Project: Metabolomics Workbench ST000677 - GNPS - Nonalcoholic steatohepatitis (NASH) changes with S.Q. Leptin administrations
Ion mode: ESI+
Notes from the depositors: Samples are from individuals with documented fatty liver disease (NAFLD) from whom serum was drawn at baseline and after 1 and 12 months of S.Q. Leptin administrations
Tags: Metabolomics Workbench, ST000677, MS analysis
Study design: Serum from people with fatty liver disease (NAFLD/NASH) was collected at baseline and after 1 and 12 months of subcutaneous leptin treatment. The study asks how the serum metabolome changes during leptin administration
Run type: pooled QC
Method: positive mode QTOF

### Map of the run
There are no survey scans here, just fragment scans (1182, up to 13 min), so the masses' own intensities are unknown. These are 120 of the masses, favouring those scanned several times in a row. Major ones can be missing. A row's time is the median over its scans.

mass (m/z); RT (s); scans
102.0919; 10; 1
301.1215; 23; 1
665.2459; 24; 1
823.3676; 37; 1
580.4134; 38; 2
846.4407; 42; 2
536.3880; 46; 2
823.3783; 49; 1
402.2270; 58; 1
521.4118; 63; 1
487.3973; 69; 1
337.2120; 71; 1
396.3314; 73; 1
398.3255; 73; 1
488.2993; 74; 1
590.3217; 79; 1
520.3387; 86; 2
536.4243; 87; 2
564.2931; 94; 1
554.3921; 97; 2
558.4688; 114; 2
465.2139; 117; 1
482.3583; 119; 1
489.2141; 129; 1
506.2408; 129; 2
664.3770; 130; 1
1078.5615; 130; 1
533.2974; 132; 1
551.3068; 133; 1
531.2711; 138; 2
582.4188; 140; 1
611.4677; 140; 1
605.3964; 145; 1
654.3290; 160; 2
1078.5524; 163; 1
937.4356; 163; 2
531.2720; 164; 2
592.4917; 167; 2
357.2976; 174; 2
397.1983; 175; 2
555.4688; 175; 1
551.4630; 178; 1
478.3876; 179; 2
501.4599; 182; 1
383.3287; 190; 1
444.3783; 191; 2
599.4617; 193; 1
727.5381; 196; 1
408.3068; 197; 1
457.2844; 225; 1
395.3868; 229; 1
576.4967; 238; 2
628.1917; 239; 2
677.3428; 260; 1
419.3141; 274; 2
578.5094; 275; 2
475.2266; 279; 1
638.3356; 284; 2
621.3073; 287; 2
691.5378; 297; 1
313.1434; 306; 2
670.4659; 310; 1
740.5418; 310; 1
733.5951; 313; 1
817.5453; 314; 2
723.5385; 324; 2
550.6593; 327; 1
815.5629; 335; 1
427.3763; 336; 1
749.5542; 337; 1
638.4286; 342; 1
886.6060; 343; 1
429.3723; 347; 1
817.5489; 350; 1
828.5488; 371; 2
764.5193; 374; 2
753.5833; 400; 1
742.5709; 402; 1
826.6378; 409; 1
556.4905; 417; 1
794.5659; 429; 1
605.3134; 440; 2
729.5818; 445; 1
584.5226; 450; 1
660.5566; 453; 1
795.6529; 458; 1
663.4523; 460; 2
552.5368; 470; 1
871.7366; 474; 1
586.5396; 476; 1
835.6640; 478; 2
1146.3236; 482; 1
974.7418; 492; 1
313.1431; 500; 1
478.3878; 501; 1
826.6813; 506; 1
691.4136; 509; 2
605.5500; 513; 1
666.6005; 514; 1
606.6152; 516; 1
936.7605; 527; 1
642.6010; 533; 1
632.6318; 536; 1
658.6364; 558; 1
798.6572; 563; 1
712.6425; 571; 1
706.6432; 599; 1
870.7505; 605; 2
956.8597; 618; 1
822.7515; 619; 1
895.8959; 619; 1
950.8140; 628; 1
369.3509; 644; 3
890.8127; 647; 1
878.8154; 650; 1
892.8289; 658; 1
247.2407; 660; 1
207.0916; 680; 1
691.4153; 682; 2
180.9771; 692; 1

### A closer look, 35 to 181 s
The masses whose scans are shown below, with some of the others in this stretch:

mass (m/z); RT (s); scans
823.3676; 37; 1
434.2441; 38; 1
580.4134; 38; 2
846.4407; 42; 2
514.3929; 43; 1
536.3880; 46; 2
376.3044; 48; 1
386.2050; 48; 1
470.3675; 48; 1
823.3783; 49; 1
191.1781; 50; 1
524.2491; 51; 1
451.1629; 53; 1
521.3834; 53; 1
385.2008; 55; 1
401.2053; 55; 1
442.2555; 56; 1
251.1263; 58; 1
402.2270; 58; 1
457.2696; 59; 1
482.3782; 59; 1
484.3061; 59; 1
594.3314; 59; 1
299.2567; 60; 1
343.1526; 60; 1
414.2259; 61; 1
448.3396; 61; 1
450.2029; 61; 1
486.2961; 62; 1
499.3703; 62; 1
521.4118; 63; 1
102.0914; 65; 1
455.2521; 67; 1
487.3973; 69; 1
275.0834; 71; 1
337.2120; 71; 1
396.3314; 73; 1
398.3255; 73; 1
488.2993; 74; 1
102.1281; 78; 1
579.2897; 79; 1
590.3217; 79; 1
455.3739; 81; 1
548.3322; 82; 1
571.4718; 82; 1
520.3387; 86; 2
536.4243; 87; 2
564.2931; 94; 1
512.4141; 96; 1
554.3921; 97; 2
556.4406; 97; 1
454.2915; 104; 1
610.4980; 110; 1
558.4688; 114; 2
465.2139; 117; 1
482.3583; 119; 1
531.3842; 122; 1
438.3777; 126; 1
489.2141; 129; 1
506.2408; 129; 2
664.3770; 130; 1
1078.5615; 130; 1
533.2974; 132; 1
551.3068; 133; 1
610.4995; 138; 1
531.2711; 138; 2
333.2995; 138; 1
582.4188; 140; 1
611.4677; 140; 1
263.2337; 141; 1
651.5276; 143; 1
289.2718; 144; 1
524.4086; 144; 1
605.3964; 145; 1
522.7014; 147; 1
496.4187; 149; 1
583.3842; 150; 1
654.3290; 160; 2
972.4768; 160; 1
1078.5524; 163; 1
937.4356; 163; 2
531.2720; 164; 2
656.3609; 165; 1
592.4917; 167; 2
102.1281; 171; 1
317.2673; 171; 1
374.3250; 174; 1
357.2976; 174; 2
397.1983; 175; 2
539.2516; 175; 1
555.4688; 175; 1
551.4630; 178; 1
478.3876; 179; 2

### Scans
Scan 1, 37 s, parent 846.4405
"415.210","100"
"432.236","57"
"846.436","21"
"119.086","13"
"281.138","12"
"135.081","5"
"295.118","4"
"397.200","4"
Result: Small ions: 135.081 C9H11O+, 119.086 C9H11+. Formula: undetermined. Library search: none.

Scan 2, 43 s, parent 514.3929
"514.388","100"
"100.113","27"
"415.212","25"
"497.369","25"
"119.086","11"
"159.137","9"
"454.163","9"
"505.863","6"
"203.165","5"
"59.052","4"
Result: Precursor loses NH3 to 497.369. Small ions: 119.086 C9H11+. Formula: undetermined. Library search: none.

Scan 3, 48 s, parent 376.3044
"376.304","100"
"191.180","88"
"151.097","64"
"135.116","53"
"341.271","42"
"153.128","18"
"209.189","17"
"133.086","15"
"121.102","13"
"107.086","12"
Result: Tentative composition C20H42NO5+.
Fragment ions: 107.086 C8H11+ | 135.116 C10H15+ | 151.097 C6H15O4+ | 153.128 C10H17O+ | 191.180 C14H23+ | 376.304 C20H42NO5+ precursor

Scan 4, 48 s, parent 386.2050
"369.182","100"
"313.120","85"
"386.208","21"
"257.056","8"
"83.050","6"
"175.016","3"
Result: Tentative composition C19H33NO5P+.
Fragment ions: 257.056 C11H14O5P+ | 313.120 C15H22O5P+ | 369.182 C19H30O5P+ | 386.208 C19H33NO5P+ precursor

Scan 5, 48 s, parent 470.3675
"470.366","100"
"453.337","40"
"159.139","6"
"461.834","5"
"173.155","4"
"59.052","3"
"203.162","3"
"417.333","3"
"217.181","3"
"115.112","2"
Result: Tentative composition C23H52NO8+. This scan alone may not settle the call.

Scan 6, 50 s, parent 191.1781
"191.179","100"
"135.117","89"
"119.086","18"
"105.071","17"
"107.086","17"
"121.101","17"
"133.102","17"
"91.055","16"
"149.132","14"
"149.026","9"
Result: Ion formula C14H23+; adduct and structure open. This scan alone may not settle the call.
Fragment ions: 107.086 C8H11+ | 119.086 C9H11+ | 121.101 C9H13+ | 133.102 C10H13+ | 135.117 C10H15+ | 149.132 C11H17+ | 191.179 C14H23+ precursor

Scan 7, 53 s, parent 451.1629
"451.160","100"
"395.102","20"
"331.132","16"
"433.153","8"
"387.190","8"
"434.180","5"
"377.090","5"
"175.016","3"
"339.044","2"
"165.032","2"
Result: Precursor loses H2O to 433.153, C4H8 to 395.102. Ranked ion formulas (unconfirmed): C25H29ClNaO4+, score 0.10. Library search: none.

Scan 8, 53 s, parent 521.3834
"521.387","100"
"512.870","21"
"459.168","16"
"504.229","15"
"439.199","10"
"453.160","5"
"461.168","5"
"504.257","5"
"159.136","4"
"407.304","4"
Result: Formula: undetermined. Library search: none.

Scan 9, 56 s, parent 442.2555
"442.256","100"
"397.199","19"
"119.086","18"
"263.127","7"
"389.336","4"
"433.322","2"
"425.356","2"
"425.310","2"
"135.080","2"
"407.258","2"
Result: Precursor loses C2H7N to 397.199. Ranked ion formulas (unconfirmed): C19H41NO8P+, score 0.44. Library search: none.

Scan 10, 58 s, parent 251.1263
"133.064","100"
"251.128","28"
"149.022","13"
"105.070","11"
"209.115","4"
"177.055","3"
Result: Ion C14H19O4+, likely [M+H]+ of C14H18O4; structure open. Likely class: Benzene and substituted derivatives.
Fragment ions: 105.070 C8H9+ | 133.064 C9H9O+ | 149.022 C8H5O3+ | 251.128 C14H19O4+ precursor

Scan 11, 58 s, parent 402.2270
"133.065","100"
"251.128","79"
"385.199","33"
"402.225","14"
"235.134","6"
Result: Tentative composition C23H32NO5+.
Fragment ions: 133.065 C9H9O+ | 235.134 C14H19O3+ | 251.128 C14H19O4+ | 385.199 C23H29O5+ | 402.225 C23H32NO5+ precursor

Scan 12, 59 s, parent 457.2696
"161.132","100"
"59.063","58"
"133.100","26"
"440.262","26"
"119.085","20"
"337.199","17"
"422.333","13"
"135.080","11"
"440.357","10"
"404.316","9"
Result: Small ions: 161.132 C12H17+, 119.085 C9H11+. Formula: undetermined. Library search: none.

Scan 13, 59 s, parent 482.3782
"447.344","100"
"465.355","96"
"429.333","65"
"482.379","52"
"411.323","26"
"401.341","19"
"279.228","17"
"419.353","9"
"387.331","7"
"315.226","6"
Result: Precursor loses NH3 to 465.355, H2O + NH3 to 447.344. Formula: undetermined. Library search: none.

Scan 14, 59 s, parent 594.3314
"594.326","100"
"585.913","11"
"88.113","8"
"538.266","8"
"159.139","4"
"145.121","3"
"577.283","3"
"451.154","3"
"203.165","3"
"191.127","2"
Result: Small ions: 159.139 C9H19O2+, 88.113 C5H14N+. Formula: undetermined. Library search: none.

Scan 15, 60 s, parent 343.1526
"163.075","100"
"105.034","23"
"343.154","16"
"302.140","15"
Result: Tentatively Di(propylene glycol) dibenzoate, CC(COCC(C)OC(=O)c1ccccc1)OC(=O)c1ccccc1 (C20H22O5, [M+H]+). Likely class: Benzene and substituted derivatives.
Structure candidates for C20H22O5 [M+H]+, most likely first: Di(propylene glycol) dibenzoate, CC(COCC(C)OC(=O)c1ccccc1)OC(=O)c1ccccc1: 69% | 2-(2-benzoyloxypropoxy)propyl benzoate, CC(COC(=O)c1ccccc1)OCC(C)OC(=O)c1ccccc1: 9% | 3-(3-benzoyloxypropoxy)propyl benzoate, O=C(OCCCOCCCOC(=O)c1ccccc1)c1ccccc1: 8% | 2-(1-benzoyloxypropan-2-yloxy)propyl benzoate, CC(COC(=O)c1ccccc1)OC(C)COC(=O)c1ccccc1: 8% | something else: 6%
Fragment ions: 105.034 C7H5O+ | 163.075 C10H11O2+ | 343.154 C20H23O5+ precursor

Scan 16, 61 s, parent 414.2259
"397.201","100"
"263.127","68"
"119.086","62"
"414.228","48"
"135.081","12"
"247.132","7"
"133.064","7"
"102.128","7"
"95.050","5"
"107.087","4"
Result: Ion C24H32NO5+, likely [M+NH4]+ of C24H28O5; structure open.
Fragment ions: 119.086 C9H11+ | 133.064 C9H9O+ | 135.081 C9H11O+ | 247.132 C15H19O3+ | 263.127 C15H19O4+ | 397.201 C24H29O5+ | 414.228 C24H32NO5+ precursor

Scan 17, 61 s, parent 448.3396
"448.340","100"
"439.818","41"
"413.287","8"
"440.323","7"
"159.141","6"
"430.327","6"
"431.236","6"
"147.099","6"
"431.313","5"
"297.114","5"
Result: Tentative composition C27H46NO4+.

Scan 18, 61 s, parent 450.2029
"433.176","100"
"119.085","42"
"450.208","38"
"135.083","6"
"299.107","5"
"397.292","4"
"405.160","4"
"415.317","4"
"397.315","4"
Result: Precursor loses NH3 to 433.176. Small ions: 119.085 C9H11+. Ranked ion formulas (unconfirmed): C25H28N3O5+, score 0.27; C20H33N3NaO5S+, score 0.10. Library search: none.

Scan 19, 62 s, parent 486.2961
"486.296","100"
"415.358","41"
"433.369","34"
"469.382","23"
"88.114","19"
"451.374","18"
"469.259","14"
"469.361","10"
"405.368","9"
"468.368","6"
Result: Tentative composition C27H45KNO4+. This ion alone may not settle the call.

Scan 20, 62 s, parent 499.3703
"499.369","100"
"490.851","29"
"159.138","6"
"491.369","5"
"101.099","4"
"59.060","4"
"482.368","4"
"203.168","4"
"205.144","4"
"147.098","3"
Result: Small ions: 159.138 C9H19O2+, 59.060 C2H7N2+. Formula: undetermined. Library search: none.

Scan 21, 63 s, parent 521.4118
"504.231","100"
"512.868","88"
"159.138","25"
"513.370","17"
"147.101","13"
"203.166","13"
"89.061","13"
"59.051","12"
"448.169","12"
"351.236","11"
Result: Small ions: 159.138 C9H19O2+. Formula: undetermined. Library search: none.

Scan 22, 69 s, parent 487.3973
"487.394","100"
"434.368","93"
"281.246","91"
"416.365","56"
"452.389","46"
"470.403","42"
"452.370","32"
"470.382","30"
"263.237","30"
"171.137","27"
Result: Formula: undetermined. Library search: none.

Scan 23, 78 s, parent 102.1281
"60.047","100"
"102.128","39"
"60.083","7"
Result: Tentative composition C6H16N+.

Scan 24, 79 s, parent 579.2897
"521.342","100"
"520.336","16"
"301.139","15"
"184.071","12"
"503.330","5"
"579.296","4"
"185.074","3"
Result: Tentative composition C32H44NaO8+. The call may need more than this one scan. Some main peaks are unassigned, so the spectrum may be mixed.

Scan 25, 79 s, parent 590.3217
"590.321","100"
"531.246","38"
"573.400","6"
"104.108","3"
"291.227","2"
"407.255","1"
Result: Probably LPC 22:6, C30H50NO7P, as [M+Na]+.
Fragment ions: 531.246 C27H41NaO7P+ | 590.321 C30H50NNaO7P+ precursor

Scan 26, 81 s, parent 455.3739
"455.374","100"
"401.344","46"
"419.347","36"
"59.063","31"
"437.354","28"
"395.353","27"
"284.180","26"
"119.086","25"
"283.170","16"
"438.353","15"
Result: Precursor loses 3 H2O to 401.344, C2H4O2 to 395.353. Small ions: 119.086 C9H11+. Formula: undetermined. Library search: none.

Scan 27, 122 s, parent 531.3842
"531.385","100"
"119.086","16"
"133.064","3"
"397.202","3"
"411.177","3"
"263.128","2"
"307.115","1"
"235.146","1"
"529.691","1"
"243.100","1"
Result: Ion C27H56NaO8+, likely [M+Na]+ of C27H56O8; structure open. Likely class: Organooxygen compounds. This ion alone may not settle the call.
Fragment ions: 119.086 C9H11+ | 531.385 C27H56NaO8+ precursor

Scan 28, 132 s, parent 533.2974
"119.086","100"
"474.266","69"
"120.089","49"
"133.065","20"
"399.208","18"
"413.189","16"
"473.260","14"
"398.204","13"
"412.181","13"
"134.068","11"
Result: Small ions: 119.086 C9H11+. Formula: undetermined. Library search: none.

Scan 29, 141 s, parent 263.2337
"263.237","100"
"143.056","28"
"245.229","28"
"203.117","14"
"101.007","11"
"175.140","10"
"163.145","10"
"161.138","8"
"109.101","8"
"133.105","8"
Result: Formula: undetermined. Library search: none.

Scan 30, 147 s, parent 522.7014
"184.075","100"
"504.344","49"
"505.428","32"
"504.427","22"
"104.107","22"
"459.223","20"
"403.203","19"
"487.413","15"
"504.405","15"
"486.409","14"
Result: Small ions: 104.107 C5H14NO+. Formula: undetermined. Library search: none.

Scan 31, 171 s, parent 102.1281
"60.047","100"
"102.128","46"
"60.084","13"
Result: Tentative composition C6H16N+.

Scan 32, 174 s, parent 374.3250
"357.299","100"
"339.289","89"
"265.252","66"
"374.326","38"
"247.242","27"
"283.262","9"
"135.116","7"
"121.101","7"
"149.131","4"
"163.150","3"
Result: [M+NH4]+ of MG 18:1, C21H40O4.
Fragment ions: 121.101 C9H13+ | 135.116 C10H15+ | 247.242 C18H31+ | 265.252 C18H33O+ | 283.262 C18H35O2+ | 339.289 C21H39O3+ | 357.299 C21H41O4+ | 374.326 C21H44NO4+ precursor

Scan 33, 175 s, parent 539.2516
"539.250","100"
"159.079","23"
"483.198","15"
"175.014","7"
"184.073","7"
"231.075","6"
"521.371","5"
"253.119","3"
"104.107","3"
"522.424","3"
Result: Small ions: 104.107 C5H14NO+. Formula: undetermined. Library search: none.

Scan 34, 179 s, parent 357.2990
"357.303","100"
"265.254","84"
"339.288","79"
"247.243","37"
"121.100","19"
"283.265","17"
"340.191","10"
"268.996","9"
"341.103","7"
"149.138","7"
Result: Comes out with scan 32, and the two masses fit one molecule, C21H40O4, as [M+NH4]+ there and [M+H]+ here. From this scan alone: Precursor loses H2O to 339.288. Formula: undetermined. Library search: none.

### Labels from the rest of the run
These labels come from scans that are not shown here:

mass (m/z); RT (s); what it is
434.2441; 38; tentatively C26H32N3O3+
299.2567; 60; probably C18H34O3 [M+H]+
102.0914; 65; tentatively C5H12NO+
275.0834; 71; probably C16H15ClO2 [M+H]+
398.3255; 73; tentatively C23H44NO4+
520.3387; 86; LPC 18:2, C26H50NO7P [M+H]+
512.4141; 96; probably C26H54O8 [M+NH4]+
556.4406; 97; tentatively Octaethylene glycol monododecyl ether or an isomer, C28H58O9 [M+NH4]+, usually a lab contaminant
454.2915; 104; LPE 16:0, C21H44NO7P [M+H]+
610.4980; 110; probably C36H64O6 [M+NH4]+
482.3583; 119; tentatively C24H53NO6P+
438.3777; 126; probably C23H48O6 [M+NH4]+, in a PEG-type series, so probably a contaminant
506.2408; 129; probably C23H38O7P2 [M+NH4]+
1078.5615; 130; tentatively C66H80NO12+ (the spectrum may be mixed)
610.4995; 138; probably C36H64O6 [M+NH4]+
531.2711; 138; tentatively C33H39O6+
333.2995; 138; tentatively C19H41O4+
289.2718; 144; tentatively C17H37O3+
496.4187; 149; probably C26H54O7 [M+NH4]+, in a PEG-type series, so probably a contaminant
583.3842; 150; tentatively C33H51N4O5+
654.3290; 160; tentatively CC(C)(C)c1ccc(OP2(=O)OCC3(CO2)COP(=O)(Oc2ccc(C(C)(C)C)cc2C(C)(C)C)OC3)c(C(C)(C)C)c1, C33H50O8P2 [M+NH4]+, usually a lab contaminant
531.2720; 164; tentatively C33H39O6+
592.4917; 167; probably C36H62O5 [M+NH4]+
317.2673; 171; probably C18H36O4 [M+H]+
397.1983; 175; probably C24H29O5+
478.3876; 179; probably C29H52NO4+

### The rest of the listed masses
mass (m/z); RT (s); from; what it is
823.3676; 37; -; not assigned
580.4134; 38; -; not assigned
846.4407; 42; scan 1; not assigned
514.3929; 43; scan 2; not assigned
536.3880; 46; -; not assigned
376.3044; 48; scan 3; tentatively C20H42NO5+
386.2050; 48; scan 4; tentatively C19H33NO5P+
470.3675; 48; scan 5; tentatively C23H52NO8+
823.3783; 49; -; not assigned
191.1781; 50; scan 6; probably C14H23+
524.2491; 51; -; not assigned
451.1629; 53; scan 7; not assigned
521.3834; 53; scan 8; not assigned
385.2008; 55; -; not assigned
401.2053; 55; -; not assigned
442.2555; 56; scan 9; not assigned
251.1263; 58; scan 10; probably C14H18O4 [M+H]+
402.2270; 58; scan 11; tentatively C23H32NO5+
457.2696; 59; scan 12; not assigned
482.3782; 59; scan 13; not assigned
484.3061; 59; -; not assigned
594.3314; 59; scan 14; not assigned
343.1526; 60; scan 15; tentatively Di(propylene glycol) dibenzoate, C20H22O5 [M+H]+, usually a lab contaminant
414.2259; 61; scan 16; probably C24H28O5 [M+NH4]+
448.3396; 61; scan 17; tentatively C27H46NO4+
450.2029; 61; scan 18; not assigned
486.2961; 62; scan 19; tentatively C27H45KNO4+
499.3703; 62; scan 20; not assigned
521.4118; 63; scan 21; not assigned
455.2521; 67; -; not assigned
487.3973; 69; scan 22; not assigned
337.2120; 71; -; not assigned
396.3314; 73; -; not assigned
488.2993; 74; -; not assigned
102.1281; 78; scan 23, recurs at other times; tentatively C6H16N+ (perhaps background, or a peak's tail)
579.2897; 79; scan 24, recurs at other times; tentatively C32H44NaO8+ (the spectrum may be mixed) (perhaps background, or a peak's tail)
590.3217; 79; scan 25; likely LPC 22:6, C30H50NO7P [M+Na]+
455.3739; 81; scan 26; not assigned
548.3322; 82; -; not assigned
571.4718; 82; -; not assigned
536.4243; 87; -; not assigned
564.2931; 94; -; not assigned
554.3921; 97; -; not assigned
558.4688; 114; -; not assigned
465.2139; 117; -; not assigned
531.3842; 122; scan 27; probably C27H56O8 [M+Na]+
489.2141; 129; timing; probably [M+H]+ of the molecule that gives 506.2408 (C23H38O7P2)
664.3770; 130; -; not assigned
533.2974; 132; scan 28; not assigned
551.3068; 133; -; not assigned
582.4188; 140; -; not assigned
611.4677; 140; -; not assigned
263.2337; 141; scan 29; not assigned
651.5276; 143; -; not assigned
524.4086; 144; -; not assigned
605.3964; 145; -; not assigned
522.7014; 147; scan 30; not assigned
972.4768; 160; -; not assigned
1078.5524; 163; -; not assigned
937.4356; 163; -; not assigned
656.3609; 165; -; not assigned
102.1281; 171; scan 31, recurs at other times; tentatively C6H16N+ (perhaps background, or a peak's tail)
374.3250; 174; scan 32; MG 18:1, C21H40O4 [M+NH4]+
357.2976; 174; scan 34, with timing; probably [M+H]+ of the molecule that gives 374.3250 (MG 18:1)
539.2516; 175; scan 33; not assigned
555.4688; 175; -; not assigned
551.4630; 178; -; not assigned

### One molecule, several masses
- At 129 s, 2 masses probably come from one molecule, C23H38O7P2: 506.2408 [M+NH4]+ and 489.2141 [M+H]+.
- At 174 s, 2 masses probably come from one molecule, MG 18:1 (C21H40O4): 374.3250 [M+NH4]+ and 357.2976 [M+H]+.